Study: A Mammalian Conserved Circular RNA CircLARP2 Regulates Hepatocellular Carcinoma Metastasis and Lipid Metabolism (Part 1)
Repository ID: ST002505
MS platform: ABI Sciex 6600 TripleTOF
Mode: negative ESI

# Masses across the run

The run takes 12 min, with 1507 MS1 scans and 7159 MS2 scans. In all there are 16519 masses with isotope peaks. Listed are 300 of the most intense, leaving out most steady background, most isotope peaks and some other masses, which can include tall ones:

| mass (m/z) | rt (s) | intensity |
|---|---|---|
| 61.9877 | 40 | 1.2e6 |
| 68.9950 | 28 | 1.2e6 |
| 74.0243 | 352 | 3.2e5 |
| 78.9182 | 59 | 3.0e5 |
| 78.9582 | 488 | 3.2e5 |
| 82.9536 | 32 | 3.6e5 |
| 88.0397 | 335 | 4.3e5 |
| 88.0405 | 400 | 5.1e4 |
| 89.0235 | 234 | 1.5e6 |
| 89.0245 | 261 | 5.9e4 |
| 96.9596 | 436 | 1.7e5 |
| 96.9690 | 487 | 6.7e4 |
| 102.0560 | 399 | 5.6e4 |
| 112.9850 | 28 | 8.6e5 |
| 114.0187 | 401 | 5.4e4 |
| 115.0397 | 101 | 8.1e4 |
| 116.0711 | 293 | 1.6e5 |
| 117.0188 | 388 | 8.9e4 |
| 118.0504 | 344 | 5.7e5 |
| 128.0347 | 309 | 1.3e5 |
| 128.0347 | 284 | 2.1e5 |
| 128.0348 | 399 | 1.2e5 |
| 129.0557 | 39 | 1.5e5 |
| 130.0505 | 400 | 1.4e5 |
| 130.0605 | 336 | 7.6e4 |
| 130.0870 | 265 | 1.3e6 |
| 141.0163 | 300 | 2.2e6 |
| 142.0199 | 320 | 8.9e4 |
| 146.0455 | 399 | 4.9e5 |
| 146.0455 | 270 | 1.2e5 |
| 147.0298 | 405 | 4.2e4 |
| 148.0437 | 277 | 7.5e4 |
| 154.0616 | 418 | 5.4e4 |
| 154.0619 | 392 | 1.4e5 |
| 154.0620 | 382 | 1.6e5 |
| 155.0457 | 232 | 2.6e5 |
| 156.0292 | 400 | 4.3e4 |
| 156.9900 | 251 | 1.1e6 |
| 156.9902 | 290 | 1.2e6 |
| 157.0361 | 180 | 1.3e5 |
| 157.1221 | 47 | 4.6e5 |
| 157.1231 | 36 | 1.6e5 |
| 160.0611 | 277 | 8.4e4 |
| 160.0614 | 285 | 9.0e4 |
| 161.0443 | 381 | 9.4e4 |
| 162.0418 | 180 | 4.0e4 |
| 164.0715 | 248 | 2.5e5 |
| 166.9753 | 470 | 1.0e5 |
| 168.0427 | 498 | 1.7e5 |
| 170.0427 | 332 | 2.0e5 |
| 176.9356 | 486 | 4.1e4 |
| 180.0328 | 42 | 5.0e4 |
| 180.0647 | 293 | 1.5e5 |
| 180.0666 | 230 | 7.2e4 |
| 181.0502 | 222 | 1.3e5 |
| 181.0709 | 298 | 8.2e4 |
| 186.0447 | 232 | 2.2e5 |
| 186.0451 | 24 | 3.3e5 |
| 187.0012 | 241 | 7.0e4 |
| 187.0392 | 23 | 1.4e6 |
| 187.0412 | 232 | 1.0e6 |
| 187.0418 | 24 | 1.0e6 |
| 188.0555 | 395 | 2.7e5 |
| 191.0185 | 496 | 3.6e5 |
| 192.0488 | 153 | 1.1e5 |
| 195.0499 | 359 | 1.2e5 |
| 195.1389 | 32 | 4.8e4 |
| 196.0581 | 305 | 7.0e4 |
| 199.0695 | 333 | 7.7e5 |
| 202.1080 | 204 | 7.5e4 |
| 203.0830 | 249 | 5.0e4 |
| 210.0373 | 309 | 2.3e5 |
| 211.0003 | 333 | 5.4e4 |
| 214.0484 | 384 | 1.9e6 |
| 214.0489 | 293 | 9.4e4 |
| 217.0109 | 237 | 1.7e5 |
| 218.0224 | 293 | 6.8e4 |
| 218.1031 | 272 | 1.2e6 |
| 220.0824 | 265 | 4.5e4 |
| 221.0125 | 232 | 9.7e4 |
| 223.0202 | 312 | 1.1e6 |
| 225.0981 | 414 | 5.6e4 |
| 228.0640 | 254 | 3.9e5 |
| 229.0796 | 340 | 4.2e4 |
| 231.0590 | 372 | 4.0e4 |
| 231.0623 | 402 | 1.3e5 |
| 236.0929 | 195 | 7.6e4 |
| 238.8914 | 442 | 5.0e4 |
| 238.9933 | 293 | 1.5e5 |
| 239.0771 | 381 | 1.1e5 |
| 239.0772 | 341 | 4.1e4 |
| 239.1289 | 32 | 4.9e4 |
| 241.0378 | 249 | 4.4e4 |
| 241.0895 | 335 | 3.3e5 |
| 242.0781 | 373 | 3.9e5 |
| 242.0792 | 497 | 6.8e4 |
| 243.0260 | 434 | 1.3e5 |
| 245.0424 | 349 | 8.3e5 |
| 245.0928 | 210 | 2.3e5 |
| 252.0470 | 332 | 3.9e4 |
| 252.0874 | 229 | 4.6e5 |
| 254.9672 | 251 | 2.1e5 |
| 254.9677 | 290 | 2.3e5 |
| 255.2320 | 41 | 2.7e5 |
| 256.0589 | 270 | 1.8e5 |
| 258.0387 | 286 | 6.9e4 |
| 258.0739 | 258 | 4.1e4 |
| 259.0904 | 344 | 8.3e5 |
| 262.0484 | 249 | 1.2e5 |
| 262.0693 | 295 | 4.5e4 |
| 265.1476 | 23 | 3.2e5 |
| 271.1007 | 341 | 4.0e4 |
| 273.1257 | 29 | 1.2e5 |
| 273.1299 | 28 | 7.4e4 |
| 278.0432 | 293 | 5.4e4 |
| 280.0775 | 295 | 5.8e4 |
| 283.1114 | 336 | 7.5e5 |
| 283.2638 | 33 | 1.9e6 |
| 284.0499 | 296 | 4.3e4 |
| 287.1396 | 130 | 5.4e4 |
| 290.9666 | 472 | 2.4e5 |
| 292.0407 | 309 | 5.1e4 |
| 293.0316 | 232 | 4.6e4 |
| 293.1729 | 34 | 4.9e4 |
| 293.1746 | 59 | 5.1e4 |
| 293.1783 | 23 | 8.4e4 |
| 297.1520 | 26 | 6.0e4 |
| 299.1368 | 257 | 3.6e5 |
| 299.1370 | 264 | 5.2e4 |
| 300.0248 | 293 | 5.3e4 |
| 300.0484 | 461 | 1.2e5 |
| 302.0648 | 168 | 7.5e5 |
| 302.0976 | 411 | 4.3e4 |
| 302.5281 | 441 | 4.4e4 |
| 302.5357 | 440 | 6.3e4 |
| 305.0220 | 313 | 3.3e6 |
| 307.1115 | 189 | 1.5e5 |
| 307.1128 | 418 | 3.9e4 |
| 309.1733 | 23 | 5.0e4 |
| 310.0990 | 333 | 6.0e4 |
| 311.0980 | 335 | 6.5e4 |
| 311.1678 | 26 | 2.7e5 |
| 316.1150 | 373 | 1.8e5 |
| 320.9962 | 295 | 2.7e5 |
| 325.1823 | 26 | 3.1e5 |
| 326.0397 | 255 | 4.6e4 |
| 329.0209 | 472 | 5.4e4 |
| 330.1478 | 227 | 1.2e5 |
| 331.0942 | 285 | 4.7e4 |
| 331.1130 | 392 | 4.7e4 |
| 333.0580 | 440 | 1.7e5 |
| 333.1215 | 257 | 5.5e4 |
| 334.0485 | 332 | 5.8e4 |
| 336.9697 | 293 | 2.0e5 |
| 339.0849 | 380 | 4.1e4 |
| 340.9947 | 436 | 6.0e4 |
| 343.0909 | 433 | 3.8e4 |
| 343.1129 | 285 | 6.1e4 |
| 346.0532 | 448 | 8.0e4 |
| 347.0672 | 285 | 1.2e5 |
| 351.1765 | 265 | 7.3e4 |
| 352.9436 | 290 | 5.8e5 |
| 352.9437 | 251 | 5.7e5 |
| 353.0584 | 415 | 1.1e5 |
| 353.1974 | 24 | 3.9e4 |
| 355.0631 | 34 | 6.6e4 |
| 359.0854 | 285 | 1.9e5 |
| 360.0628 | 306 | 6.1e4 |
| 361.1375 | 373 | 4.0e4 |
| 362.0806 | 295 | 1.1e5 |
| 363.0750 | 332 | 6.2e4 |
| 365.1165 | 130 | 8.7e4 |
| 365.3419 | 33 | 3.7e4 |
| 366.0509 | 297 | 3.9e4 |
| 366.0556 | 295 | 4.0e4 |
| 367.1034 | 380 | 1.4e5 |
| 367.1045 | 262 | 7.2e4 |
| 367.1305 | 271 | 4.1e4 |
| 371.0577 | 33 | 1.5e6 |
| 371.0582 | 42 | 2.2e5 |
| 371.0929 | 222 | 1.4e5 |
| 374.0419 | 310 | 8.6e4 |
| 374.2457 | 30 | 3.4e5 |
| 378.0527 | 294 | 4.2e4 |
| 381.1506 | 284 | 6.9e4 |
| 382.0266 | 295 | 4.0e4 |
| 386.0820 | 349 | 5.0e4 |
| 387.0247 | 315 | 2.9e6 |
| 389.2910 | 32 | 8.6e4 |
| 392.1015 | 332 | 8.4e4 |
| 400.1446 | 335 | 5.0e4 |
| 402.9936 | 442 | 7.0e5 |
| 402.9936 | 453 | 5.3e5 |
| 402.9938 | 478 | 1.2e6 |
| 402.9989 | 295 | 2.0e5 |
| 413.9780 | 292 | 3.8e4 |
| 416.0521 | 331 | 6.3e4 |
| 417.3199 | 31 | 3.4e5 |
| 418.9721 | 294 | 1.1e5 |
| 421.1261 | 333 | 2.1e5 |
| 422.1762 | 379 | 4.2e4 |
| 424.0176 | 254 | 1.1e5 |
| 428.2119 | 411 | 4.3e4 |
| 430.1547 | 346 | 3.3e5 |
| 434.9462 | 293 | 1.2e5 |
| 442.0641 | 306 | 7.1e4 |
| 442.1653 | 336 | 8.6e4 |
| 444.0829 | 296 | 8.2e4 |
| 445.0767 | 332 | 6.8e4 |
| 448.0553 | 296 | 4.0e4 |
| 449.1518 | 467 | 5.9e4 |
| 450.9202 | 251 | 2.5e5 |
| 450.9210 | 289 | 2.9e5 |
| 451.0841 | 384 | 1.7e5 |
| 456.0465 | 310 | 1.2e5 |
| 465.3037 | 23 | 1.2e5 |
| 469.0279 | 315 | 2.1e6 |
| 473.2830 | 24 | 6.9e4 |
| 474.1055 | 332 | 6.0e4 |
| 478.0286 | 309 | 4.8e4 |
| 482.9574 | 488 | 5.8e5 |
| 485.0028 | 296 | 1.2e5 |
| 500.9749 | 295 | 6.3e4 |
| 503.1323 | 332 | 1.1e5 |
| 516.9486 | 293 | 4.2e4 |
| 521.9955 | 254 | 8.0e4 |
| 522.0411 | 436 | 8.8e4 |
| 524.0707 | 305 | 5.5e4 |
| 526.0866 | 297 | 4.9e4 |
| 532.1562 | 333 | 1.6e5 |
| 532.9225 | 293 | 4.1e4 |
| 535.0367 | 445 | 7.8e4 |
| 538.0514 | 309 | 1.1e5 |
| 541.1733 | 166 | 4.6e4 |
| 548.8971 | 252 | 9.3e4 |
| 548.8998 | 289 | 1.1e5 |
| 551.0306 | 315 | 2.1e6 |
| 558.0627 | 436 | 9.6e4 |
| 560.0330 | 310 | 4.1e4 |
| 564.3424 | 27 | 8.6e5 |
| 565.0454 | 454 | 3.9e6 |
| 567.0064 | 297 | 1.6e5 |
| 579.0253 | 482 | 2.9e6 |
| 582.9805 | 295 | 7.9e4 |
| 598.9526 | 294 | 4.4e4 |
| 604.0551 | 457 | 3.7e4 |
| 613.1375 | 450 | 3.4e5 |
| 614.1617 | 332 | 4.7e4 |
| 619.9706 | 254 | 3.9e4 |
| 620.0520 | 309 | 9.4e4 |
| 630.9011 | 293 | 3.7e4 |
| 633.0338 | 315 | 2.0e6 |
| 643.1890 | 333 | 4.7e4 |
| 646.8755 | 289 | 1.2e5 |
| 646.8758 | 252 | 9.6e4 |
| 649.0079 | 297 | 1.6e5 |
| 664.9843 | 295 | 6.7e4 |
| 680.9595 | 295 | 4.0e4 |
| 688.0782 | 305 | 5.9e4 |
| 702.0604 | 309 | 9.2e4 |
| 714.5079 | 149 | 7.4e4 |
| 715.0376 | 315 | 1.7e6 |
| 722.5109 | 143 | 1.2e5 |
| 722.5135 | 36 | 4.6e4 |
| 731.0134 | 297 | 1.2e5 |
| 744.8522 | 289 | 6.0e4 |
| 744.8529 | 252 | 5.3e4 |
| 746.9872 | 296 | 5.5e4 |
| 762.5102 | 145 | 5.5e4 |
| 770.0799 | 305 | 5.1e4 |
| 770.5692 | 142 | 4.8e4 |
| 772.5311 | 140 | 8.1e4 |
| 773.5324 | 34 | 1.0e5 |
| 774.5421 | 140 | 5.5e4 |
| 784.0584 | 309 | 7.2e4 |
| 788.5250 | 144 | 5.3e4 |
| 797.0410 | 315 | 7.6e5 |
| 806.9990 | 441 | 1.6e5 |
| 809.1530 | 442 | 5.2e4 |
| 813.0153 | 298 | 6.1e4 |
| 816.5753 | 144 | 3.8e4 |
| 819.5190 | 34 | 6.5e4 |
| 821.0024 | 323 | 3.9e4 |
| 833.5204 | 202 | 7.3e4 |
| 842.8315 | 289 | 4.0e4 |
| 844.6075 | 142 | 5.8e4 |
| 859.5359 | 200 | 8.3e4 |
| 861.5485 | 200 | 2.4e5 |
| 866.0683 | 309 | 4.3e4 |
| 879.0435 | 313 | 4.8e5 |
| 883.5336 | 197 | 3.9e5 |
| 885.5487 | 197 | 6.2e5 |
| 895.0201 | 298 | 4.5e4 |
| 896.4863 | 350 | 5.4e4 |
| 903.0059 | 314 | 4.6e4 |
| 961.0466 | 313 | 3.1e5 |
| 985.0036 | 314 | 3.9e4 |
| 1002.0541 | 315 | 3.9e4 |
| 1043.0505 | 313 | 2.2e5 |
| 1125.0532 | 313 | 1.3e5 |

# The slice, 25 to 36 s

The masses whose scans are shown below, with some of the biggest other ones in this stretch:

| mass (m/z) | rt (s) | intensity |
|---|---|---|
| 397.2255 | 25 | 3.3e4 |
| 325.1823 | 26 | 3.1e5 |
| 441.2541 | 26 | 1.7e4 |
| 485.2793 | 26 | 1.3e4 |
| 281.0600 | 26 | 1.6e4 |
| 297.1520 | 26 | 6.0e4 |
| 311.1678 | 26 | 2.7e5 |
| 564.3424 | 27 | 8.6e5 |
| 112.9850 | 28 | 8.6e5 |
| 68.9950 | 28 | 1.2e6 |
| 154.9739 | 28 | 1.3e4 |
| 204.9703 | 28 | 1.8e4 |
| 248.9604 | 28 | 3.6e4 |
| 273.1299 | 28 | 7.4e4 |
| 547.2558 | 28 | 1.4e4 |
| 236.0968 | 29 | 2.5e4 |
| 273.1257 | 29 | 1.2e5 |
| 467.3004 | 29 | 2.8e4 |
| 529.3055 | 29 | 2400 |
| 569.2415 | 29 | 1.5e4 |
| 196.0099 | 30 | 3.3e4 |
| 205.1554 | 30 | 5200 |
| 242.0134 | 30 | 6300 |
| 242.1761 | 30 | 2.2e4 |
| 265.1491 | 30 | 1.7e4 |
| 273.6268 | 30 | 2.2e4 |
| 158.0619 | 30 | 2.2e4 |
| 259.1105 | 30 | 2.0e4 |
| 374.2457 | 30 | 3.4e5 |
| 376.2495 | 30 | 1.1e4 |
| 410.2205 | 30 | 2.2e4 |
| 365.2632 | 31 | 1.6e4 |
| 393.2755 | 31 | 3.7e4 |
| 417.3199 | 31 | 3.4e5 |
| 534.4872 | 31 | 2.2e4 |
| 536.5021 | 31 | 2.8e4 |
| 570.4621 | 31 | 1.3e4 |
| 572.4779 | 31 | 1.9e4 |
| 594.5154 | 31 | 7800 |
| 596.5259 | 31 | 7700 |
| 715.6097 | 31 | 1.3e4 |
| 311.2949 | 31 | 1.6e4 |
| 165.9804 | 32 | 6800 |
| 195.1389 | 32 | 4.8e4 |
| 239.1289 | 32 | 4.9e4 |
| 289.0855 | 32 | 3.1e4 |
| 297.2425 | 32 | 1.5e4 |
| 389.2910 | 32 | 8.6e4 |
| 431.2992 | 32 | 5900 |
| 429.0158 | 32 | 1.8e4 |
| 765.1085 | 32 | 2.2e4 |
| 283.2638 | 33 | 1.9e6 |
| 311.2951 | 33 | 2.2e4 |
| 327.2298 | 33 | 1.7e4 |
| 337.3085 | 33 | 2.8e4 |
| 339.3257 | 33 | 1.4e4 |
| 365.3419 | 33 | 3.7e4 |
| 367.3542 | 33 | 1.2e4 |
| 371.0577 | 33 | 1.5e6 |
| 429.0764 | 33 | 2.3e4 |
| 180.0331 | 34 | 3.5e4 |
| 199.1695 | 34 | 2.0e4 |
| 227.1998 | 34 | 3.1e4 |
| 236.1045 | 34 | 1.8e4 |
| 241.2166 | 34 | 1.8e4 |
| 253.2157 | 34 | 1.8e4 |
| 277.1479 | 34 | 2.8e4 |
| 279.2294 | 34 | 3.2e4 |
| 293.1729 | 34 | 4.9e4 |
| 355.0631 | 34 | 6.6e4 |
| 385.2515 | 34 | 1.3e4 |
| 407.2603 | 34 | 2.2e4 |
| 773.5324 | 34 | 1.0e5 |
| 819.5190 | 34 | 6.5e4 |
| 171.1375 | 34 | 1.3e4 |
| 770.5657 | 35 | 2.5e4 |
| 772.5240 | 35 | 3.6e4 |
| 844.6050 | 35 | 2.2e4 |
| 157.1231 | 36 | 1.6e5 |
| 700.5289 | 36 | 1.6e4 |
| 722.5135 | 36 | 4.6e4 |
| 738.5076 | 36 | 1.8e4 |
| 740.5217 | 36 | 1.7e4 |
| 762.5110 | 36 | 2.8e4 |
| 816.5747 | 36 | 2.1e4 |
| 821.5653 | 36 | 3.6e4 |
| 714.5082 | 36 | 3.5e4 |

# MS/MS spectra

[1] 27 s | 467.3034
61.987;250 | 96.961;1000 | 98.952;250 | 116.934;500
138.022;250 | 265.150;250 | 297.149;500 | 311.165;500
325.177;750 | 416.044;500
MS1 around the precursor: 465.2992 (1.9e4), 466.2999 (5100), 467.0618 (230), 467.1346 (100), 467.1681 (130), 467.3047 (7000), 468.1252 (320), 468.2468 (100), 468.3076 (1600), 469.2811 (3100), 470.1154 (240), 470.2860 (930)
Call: Ion formula probably C27H45O4S-. What was isolated is the M+2 isotope of that ion.

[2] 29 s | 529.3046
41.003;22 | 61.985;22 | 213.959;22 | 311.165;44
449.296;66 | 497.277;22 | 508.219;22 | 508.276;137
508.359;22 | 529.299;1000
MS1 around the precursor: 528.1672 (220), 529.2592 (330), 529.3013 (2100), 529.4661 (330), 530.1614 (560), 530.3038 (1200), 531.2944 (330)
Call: Mass differences fit CH4O to 497.277. Low-mass fragments fit 41.003 C2HO-.

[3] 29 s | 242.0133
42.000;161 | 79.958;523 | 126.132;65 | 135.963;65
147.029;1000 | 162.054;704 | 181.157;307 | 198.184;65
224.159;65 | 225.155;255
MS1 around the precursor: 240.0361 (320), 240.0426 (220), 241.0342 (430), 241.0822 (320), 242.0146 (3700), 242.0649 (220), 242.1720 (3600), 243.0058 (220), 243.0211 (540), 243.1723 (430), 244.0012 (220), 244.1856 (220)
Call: Ion formula C9H8NO5S-; adduct and structure open. The spectrum may be mixed.

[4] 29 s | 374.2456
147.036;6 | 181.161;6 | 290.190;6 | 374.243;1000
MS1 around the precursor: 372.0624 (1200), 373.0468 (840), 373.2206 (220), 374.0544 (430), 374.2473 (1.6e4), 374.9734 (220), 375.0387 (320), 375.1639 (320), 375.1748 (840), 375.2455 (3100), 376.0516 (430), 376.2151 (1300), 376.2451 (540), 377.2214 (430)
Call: Ion formula probably C21H32N3O3-. A better scan would help confirm this.

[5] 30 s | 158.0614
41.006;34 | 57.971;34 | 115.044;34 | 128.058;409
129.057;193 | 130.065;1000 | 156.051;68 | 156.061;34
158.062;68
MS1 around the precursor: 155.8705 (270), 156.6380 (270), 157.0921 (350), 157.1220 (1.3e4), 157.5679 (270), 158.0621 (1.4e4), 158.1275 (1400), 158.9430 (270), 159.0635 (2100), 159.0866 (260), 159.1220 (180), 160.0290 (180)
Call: Likely formula C10H9NO ([M-H]-, ion C10H8NO-). (p = 0.92).
Possible structures for C10H9NO [M-H]- (probability): 26% Indole-3-acetaldehyde, O=CCc1c[nH]c2ccccc12 | 5% Cc1[nH]c2ccccc2c1C=O | 4% 4-methyl-1H-indole-3-carbaldehyde, Cc1cccc2[nH]cc(C=O)c12 | 65% none of these
Peak assignments: 130.065: C9H8N- loss of CO | 158.062: precursor

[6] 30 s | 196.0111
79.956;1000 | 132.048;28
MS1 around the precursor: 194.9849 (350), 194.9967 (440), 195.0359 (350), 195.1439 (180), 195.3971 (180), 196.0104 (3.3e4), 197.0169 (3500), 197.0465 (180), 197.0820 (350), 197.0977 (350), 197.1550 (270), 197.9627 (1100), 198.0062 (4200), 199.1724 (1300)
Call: Likely formula C5H11NO3S2 ([M-H]-, ion C5H10NO3S2-). (p = 0.96).
Possible structures for C5H11NO3S2 [M-H]- (probability): 15% CCN(CC)C(=S)S(=O)(=O)O (in silico) | 85% none of these

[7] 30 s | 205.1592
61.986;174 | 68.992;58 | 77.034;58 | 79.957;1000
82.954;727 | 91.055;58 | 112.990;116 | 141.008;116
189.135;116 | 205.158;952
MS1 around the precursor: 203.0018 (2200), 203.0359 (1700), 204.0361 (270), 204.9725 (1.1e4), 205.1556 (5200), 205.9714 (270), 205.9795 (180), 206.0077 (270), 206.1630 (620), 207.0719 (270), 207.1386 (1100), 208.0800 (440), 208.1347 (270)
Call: Ion formula C14H21O-; adduct and structure open. A better scan would help confirm this. Much of the strong signal is not assigned to this ion.

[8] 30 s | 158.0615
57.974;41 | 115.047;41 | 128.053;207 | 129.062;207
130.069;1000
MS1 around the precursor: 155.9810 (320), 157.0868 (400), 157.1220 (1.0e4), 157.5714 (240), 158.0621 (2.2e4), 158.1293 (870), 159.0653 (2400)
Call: Likely formula C10H9NO ([M-H]-, ion C10H8NO-).

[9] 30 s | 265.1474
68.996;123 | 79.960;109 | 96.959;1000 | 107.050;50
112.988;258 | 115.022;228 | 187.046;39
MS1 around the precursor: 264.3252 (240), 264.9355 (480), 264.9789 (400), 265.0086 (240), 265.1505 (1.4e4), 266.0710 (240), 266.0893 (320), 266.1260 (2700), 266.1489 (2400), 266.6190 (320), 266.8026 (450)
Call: [M-H]- of C12H26O4S; probably Dodecyl sulfate, CCCCCCCCCCCCOS(=O)(=O)O or a near isomer. (p = 0.70). Likely class: Organic sulfuric acids and derivatives.
Peak assignments: 96.959: HO4S- loss of C12H24 | 107.050: C7H7O- | 115.022: C5H7OS-

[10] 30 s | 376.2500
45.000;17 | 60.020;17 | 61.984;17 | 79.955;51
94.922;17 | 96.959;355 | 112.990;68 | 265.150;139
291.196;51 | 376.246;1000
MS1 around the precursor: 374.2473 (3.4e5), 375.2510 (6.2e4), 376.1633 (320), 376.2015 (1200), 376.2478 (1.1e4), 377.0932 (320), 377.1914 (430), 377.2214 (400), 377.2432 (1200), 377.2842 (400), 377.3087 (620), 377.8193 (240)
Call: Ranked ion formulas (unconfirmed): C19H38NO4S- 0.20.

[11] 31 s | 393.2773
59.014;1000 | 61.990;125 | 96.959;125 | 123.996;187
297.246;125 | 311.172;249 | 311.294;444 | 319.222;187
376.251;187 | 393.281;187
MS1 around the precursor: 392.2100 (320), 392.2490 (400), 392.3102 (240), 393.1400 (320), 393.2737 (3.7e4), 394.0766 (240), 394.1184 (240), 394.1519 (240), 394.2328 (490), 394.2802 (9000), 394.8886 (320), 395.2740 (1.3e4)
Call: Mass differences fit NH3 to 376.251. Low-mass fragments fit 59.014 C2H3O2-.

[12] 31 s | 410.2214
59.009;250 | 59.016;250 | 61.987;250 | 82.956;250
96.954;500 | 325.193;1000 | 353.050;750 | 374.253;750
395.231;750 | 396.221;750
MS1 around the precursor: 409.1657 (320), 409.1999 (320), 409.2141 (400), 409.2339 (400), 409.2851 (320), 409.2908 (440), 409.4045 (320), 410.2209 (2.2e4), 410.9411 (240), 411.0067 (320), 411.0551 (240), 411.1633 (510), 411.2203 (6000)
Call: Ion formula probably C21H33ClN3O3-. Another ion of the same compound would help confirm this.

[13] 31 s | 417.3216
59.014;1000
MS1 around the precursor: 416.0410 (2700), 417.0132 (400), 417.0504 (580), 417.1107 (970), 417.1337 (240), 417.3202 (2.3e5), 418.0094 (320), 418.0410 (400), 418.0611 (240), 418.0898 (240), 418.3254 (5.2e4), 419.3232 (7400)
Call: Ion formula C23H45O6-; adduct and structure open. A better scan would help confirm this. (p = 0.96).
Peak assignments: 59.014: C2H3O2-

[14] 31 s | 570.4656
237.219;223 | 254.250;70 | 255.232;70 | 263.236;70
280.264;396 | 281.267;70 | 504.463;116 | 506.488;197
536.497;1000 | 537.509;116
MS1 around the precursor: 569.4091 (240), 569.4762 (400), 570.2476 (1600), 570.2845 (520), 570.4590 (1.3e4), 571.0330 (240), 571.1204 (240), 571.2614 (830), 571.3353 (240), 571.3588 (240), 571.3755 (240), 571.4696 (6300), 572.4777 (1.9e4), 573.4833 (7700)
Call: Ion formula probably C34H65ClNO3-. Another ion of the same compound would help confirm this. Much of the strong signal is not assigned to this ion.

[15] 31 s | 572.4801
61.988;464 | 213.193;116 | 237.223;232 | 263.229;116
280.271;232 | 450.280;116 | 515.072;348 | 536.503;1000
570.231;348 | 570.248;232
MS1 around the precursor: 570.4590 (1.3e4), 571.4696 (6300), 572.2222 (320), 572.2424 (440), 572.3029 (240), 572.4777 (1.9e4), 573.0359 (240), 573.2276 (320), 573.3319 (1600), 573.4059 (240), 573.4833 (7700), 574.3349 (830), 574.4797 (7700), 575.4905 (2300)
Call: Ion formula C34H67ClNO3-; adduct and structure open. (p = 0.97). Likely class: Sphingolipids. Another ion of the same compound would help confirm this.
Peak assignments: 237.223: C16H29O- | 536.503: C34H66NO3- loss of HCl

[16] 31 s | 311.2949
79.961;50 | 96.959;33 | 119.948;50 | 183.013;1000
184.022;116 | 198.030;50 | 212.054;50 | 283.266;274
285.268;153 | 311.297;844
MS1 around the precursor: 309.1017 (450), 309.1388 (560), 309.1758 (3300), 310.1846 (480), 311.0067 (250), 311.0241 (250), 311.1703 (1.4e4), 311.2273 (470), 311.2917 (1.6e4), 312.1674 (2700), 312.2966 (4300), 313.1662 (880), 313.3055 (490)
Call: Ion formula probably C20H39O2-. A better scan would help confirm this.

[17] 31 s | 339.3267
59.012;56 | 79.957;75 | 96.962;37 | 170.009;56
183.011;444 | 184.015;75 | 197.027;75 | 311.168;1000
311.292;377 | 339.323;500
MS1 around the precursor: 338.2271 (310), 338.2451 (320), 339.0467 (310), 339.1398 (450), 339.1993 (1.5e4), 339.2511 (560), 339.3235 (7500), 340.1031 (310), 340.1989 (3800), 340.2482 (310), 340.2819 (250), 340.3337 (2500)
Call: Ion formula probably C22H43O2-. A better scan would help confirm this. The spectrum may be mixed.

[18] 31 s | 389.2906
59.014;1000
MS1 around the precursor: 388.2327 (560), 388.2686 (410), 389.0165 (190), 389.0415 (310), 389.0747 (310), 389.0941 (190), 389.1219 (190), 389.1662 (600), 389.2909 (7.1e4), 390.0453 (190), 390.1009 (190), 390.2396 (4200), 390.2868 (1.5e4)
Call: Ion formula probably C21H41O6-. (p = 0.87).
Peak assignments: 59.014: C2H3O2-

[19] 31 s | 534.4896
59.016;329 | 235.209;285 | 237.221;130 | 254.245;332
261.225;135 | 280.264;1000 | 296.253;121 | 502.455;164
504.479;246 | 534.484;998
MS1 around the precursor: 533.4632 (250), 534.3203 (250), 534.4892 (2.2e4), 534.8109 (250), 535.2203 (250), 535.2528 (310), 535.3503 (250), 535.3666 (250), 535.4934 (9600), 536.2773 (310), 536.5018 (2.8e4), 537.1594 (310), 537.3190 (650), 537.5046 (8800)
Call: Likely formula C34H65NO3 ([M-H]-, ion C34H64NO3-). A better scan would help confirm this. (p = 0.85).
Peak assignments: 237.221: C16H29O- | 280.264: C18H34NO- | 504.479: C33H62NO2- loss of CH2O | 534.484: precursor

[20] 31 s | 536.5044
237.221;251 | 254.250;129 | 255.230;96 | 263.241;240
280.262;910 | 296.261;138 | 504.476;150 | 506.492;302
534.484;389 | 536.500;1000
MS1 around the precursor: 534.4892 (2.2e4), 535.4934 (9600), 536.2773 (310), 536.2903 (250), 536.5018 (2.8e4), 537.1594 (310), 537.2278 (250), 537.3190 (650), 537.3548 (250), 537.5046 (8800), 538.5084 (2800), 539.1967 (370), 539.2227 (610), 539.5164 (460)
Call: Appears at about the same time as scan 15, and together they fit one molecule, C34H67NO3, as [M+Cl]- there and [M-H]- here. Level 3: C34H67NO3 | [M-H]- | Cer 34:1;O2 or isomer. Only the total of carbons and double bonds is known.
Peak assignments: 237.221: C16H29O- | 254.250: C16H32NO- | 255.230: C16H31O2- | 280.262: C18H34NO- | 296.261: C18H34NO2- | 504.476: C33H62NO2- loss of CH4O | 506.492: C33H64NO2- loss of CH2O | 536.500: precursor

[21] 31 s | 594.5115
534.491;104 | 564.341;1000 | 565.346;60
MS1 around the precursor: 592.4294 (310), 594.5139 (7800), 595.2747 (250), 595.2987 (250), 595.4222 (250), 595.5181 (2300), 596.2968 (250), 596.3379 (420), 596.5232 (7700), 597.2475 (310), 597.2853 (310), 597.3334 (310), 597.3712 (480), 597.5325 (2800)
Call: Ion formula probably C36H68NO5-. Another ion of the same compound would help confirm this. Much of the strong signal is not assigned to this ion.

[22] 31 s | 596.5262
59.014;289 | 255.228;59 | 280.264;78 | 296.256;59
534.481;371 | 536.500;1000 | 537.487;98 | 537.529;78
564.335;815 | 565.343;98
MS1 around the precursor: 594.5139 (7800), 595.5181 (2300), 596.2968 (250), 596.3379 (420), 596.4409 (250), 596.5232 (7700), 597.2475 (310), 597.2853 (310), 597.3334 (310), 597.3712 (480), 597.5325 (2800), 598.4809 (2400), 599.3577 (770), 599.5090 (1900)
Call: Elutes with scan 20, and the two masses fit one molecule, C34H67NO3, as [M-H]- there and [M+CH3COO]- here. Probably Cer 34:1;O2, C34H67NO3, as [M+CH3COO]-. (p = 0.89).
Peak assignments: 59.014: C2H3O2- | 280.264: C18H34NO- | 296.256: C18H34NO2- | 536.500: C34H66NO3- loss of C2H4O2 | 537.487: C34H65O4- loss of C2H5NO

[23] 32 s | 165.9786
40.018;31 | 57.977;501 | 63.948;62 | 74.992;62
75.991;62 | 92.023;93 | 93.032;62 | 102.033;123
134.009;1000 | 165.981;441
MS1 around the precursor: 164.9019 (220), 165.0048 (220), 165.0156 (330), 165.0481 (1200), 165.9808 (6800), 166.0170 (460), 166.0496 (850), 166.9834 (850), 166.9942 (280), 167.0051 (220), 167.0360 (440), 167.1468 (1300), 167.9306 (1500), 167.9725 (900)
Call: Ion formula C7H4NS2-; adduct and structure open. A better scan would help confirm this. Much of the strong signal is not assigned to this ion.

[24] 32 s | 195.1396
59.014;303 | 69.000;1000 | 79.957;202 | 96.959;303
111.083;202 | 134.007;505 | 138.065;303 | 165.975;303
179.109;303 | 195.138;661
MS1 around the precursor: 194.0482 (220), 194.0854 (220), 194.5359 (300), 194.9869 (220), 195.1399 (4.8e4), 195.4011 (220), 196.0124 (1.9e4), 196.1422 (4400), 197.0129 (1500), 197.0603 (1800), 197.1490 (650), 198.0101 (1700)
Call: Likely formula C12H20O2 ([M-H]-, ion C12H19O2-). Much of the strong signal is not assigned to this ion.

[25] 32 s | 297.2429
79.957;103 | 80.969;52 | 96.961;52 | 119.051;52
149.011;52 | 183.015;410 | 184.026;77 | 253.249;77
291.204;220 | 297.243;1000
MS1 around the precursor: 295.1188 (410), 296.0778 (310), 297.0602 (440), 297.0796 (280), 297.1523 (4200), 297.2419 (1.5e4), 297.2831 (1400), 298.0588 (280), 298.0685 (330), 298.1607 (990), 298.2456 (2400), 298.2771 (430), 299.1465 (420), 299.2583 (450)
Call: Ion formula probably C18H33O3-.

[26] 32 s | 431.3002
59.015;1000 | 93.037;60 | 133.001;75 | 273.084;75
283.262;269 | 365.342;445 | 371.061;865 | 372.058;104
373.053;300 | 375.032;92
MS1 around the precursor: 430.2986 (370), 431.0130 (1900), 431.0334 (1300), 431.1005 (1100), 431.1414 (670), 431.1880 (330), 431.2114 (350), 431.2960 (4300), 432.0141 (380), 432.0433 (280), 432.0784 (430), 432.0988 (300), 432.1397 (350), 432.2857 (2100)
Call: Ion formula C23H43O7-; adduct and structure open. A better scan would help confirm this. Much of the strong signal is not assigned to this ion. The spectrum may be mixed.

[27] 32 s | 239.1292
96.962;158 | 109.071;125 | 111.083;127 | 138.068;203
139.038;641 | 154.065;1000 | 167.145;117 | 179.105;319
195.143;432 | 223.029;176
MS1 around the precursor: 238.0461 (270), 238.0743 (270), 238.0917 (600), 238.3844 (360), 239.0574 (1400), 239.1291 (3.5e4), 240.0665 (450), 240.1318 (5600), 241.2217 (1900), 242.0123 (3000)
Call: Ion formula C13H19O4-; adduct and structure open. Much of the strong signal is not assigned to this ion.

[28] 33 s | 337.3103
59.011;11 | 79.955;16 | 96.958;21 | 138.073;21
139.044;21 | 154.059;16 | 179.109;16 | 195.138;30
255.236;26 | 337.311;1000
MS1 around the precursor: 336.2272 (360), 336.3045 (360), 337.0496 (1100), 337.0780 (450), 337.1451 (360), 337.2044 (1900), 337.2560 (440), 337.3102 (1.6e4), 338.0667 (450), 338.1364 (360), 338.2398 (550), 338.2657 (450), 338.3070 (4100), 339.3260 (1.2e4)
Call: Ion formula probably C22H41O2-.

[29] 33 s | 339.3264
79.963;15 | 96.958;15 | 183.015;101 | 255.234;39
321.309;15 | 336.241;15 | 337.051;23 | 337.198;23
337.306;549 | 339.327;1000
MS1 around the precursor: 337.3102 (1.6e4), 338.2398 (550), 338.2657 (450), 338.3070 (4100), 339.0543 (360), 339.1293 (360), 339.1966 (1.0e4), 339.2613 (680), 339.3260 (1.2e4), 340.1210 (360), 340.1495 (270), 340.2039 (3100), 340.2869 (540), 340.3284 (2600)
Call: Likely formula C22H44O2 ([M-H]-, ion C22H43O2-). The spectrum may be mixed.

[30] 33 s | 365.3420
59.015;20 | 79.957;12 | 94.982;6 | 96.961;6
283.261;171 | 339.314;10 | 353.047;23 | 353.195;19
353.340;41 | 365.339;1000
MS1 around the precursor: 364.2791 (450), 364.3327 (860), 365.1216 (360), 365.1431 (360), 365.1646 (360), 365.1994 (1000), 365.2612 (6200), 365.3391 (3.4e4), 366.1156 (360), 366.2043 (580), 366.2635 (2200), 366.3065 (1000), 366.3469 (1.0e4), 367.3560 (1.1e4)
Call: Likely formula C24H46O2 ([M-H]-, ion C24H45O2-). (p = 0.92).
Peak assignments: 59.015: C2H3O2- | 283.261: C18H35O2- loss of C6H10 | 365.339: precursor

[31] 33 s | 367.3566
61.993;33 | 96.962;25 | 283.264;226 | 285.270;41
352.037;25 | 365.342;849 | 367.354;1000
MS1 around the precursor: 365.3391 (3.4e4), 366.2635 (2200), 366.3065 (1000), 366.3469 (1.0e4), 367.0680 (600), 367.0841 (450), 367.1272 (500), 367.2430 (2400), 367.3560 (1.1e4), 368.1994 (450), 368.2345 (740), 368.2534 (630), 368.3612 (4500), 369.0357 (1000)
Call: Ion formula probably C24H47O2-.

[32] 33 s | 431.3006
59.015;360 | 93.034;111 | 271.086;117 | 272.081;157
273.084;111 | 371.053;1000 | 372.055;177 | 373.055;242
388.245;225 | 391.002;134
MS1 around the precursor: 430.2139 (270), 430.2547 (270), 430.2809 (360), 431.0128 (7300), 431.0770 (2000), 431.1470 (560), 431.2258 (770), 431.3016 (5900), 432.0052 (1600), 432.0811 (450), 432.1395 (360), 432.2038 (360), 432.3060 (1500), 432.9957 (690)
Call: Ion formula C23H43O7-; adduct and structure open. A better scan would help confirm this. Much of the strong signal is not assigned to this ion. The spectrum may be mixed.

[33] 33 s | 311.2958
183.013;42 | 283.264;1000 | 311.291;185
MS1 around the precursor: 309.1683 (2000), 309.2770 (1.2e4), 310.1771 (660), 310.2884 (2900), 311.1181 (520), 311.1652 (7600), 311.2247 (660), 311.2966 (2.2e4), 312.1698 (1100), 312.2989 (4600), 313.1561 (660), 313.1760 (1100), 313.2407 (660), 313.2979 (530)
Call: Ion formula probably C20H39O2-. A better scan would help confirm this. (p = 0.72).
Possible structures for C20H40O2 [M-H]- (probability): 12% eicosanoate, CCCCCCCCCCCCCCCCCCCC(=O)O | 88% none of these
Peak assignments: 283.264: C18H35O2- loss of C2H4 | 311.291: precursor

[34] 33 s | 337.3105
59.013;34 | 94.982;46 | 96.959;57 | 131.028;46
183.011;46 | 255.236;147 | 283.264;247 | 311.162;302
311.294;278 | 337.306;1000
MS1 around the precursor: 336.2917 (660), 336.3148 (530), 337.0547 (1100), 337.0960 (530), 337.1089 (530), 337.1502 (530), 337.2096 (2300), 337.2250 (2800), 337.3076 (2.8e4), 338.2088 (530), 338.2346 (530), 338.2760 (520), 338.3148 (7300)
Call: Low-mass fragments fit 59.013 C2H3O2-.

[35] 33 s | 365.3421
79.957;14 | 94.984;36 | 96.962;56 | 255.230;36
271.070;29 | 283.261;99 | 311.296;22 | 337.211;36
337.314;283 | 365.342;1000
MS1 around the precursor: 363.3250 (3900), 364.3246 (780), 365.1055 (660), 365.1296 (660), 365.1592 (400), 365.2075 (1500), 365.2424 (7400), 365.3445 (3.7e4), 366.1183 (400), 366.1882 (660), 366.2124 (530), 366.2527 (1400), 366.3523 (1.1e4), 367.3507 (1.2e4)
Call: Ion formula probably C24H45O2-. A better scan would help confirm this.

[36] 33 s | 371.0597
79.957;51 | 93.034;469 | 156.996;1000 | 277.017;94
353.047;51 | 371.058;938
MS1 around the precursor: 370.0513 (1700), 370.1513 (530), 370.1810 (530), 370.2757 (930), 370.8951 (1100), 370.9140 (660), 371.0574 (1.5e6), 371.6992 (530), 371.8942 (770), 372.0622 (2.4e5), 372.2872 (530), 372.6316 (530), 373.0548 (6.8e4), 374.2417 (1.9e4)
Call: Tentatively 2-[hydroxy-bis(4-hydroxyphenyl)methyl]benzenesulfonic acid, O=S(=O)(O)c1ccccc1C(O)(c1ccc(O)cc1)c1ccc(O)cc1 (C19H16O6S, [M-H]-). (p = 0.59).
Possible structures for C19H16O6S [M-H]- (probability): 59% 2-[hydroxy-bis(4-hydroxyphenyl)methyl]benzenesulfonic acid, O=S(=O)(O)c1ccccc1C(O)(c1ccc(O)cc1)c1ccc(O)cc1 | 41% none of these
Peak assignments: 93.034: C6H5O- | 156.996: C6H5O3S- | 277.017: C13H9O5S- loss of C6H6O | 353.047: C19H13O5S- loss of H2O | 371.058: precursor

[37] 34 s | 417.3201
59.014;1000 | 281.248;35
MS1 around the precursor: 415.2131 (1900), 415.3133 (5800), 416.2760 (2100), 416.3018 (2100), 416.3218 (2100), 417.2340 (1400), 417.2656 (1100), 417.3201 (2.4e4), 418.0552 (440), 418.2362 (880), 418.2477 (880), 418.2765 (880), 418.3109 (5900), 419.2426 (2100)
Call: Ion formula C23H45O6-; adduct and structure open. A better scan would help confirm this. (p = 0.96).
Peak assignments: 59.014: C2H3O2-

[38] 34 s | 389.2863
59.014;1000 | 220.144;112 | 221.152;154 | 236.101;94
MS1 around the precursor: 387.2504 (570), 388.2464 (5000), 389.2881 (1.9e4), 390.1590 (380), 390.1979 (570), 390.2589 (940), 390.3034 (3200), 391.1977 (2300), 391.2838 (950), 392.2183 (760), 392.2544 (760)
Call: Ion formula probably C21H41O6-. A better scan would help confirm this. (p = 0.85).
Peak assignments: 59.014: C2H3O2-

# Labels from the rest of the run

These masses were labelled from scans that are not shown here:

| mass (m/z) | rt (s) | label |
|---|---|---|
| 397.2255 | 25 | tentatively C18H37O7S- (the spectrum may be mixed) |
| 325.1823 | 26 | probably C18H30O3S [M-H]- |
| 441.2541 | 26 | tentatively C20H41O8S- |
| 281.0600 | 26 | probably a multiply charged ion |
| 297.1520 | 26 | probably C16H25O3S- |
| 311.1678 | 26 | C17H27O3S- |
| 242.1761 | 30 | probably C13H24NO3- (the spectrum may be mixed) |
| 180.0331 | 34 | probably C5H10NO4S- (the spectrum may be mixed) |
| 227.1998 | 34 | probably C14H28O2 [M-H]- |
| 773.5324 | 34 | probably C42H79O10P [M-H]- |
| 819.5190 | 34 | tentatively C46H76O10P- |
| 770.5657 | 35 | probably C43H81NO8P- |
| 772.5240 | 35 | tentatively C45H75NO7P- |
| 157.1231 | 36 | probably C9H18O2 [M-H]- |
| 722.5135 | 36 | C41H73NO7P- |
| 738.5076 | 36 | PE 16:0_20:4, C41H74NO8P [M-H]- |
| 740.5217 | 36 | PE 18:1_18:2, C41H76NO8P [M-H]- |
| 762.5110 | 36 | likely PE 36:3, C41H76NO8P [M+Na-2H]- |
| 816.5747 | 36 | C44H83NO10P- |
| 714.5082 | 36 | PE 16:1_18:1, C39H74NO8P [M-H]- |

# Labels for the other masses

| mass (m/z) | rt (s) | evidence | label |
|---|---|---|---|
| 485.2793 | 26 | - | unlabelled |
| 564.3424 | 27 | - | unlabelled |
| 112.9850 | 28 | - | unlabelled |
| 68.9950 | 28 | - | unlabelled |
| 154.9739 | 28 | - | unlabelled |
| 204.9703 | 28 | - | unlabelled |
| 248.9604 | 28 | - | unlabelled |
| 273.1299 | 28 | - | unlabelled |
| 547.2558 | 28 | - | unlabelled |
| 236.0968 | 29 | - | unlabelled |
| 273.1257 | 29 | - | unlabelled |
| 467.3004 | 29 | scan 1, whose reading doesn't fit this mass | unlabelled |
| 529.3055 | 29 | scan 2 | unlabelled |
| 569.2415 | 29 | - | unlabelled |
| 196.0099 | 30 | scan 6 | probably C5H11NO3S2 [M-H]- |
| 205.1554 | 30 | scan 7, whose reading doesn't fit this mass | unlabelled |
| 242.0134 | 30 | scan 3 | probably C9H8NO5S- (the spectrum may be mixed) |
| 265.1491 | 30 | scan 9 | likely Dodecyl sulfate or an isomer, C12H26O4S [M-H]-, usually a lab contaminant |
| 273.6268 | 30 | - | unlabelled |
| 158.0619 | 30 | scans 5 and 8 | probably C10H9NO [M-H]- |
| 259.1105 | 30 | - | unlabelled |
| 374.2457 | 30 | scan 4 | tentatively C21H32N3O3- |
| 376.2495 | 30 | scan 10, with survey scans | probably an isotope peak of 374.2457 |
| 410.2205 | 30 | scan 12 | tentatively C21H33ClN3O3- |
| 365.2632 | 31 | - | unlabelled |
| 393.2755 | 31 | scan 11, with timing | probably [M+Cl]- of the molecule that gives 417.3199 (C21H42O4) |
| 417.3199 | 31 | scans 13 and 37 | probably C23H45O6-, which with 393.2755 and 715.6097 fits [M+CH3COO]- of C21H42O4 |
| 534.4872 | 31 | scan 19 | probably C34H65NO3 [M-H]- |
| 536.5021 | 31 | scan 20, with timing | probably [M-H]- of the molecule that gives 596.5259 (likely Cer 34:1;O2) |
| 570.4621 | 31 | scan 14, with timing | probably [M+Cl]- of the molecule that gives 534.4872 (C34H65NO3) |
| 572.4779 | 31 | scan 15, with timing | probably [M+Cl]- of the molecule that gives 596.5259 (likely Cer 34:1;O2) |
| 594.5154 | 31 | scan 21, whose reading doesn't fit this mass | unlabelled |
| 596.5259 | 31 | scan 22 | likely Cer 34:1;O2, C34H67NO3 [M+CH3COO]- |
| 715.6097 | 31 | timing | probably [2M-H]- of the molecule that gives 417.3199 (C21H42O4) |
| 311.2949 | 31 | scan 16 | tentatively C20H39O2- |
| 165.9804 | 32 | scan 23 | probably C7H4NS2- (the spectrum may be mixed) |
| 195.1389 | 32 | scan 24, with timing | C12H19O2-, probably an in-source fragment of the molecule that gives 337.3085 (tentatively C22H41O2-) |
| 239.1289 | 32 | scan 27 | probably C13H19O4- (the spectrum may be mixed) |
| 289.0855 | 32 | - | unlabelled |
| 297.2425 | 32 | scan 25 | tentatively C18H33O3- |
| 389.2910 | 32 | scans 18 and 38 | tentatively C21H41O6- |
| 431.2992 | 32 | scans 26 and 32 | probably C23H43O7- (the spectrum may be mixed) |
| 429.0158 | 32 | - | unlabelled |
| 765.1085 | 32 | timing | probably [2M+Na-2H]- of the molecule that gives 371.0577 (C19H16O6S), usually a lab contaminant |
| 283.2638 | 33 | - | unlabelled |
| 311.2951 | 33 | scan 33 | tentatively C20H39O2- |
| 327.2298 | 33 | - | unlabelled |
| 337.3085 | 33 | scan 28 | tentatively C22H41O2- |
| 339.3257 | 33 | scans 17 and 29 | probably C22H44O2 [M-H]- (the spectrum may be mixed) |
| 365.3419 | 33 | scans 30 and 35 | probably C24H46O2 [M-H]- |
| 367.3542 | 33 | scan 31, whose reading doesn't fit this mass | unlabelled |
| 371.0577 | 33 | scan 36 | tentatively 2-[hydroxy-bis(4-hydroxyphenyl)methyl]benzenesulfonic acid, C19H16O6S [M-H]-, usually a lab contaminant |
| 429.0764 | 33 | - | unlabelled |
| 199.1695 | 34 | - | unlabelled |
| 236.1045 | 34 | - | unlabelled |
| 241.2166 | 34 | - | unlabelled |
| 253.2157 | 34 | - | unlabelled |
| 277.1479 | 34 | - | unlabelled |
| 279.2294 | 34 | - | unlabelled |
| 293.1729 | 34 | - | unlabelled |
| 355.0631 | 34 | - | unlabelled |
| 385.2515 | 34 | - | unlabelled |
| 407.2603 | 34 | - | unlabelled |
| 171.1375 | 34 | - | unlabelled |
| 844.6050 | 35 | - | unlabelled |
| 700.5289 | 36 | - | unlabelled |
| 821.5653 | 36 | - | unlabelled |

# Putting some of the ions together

- At 31 s, 3 masses probably come from one molecule, likely Cer 34:1;O2 (C34H67NO3): 596.5259 [M+CH3COO]-, 536.5021 [M-H]- and 572.4779 [M+Cl]-.
- At 31 s, 2 masses probably come from one molecule, C34H65NO3: 534.4872 [M-H]- and 570.4621 [M+Cl]-.
- At 31 s, 3 masses probably come from one molecule, C21H42O4: 417.3199 [M+CH3COO]-, 393.2755 [M+Cl]- and 715.6097 [2M-H]-.
- At 33 s, 2 masses probably come from one molecule, tentatively 2-[hydroxy-bis(4-hydroxyphenyl)methyl]benzenesulfonic acid (C19H16O6S), usually a lab contaminant: 371.0577 [M-H]- and 765.1085 [2M+Na-2H]-.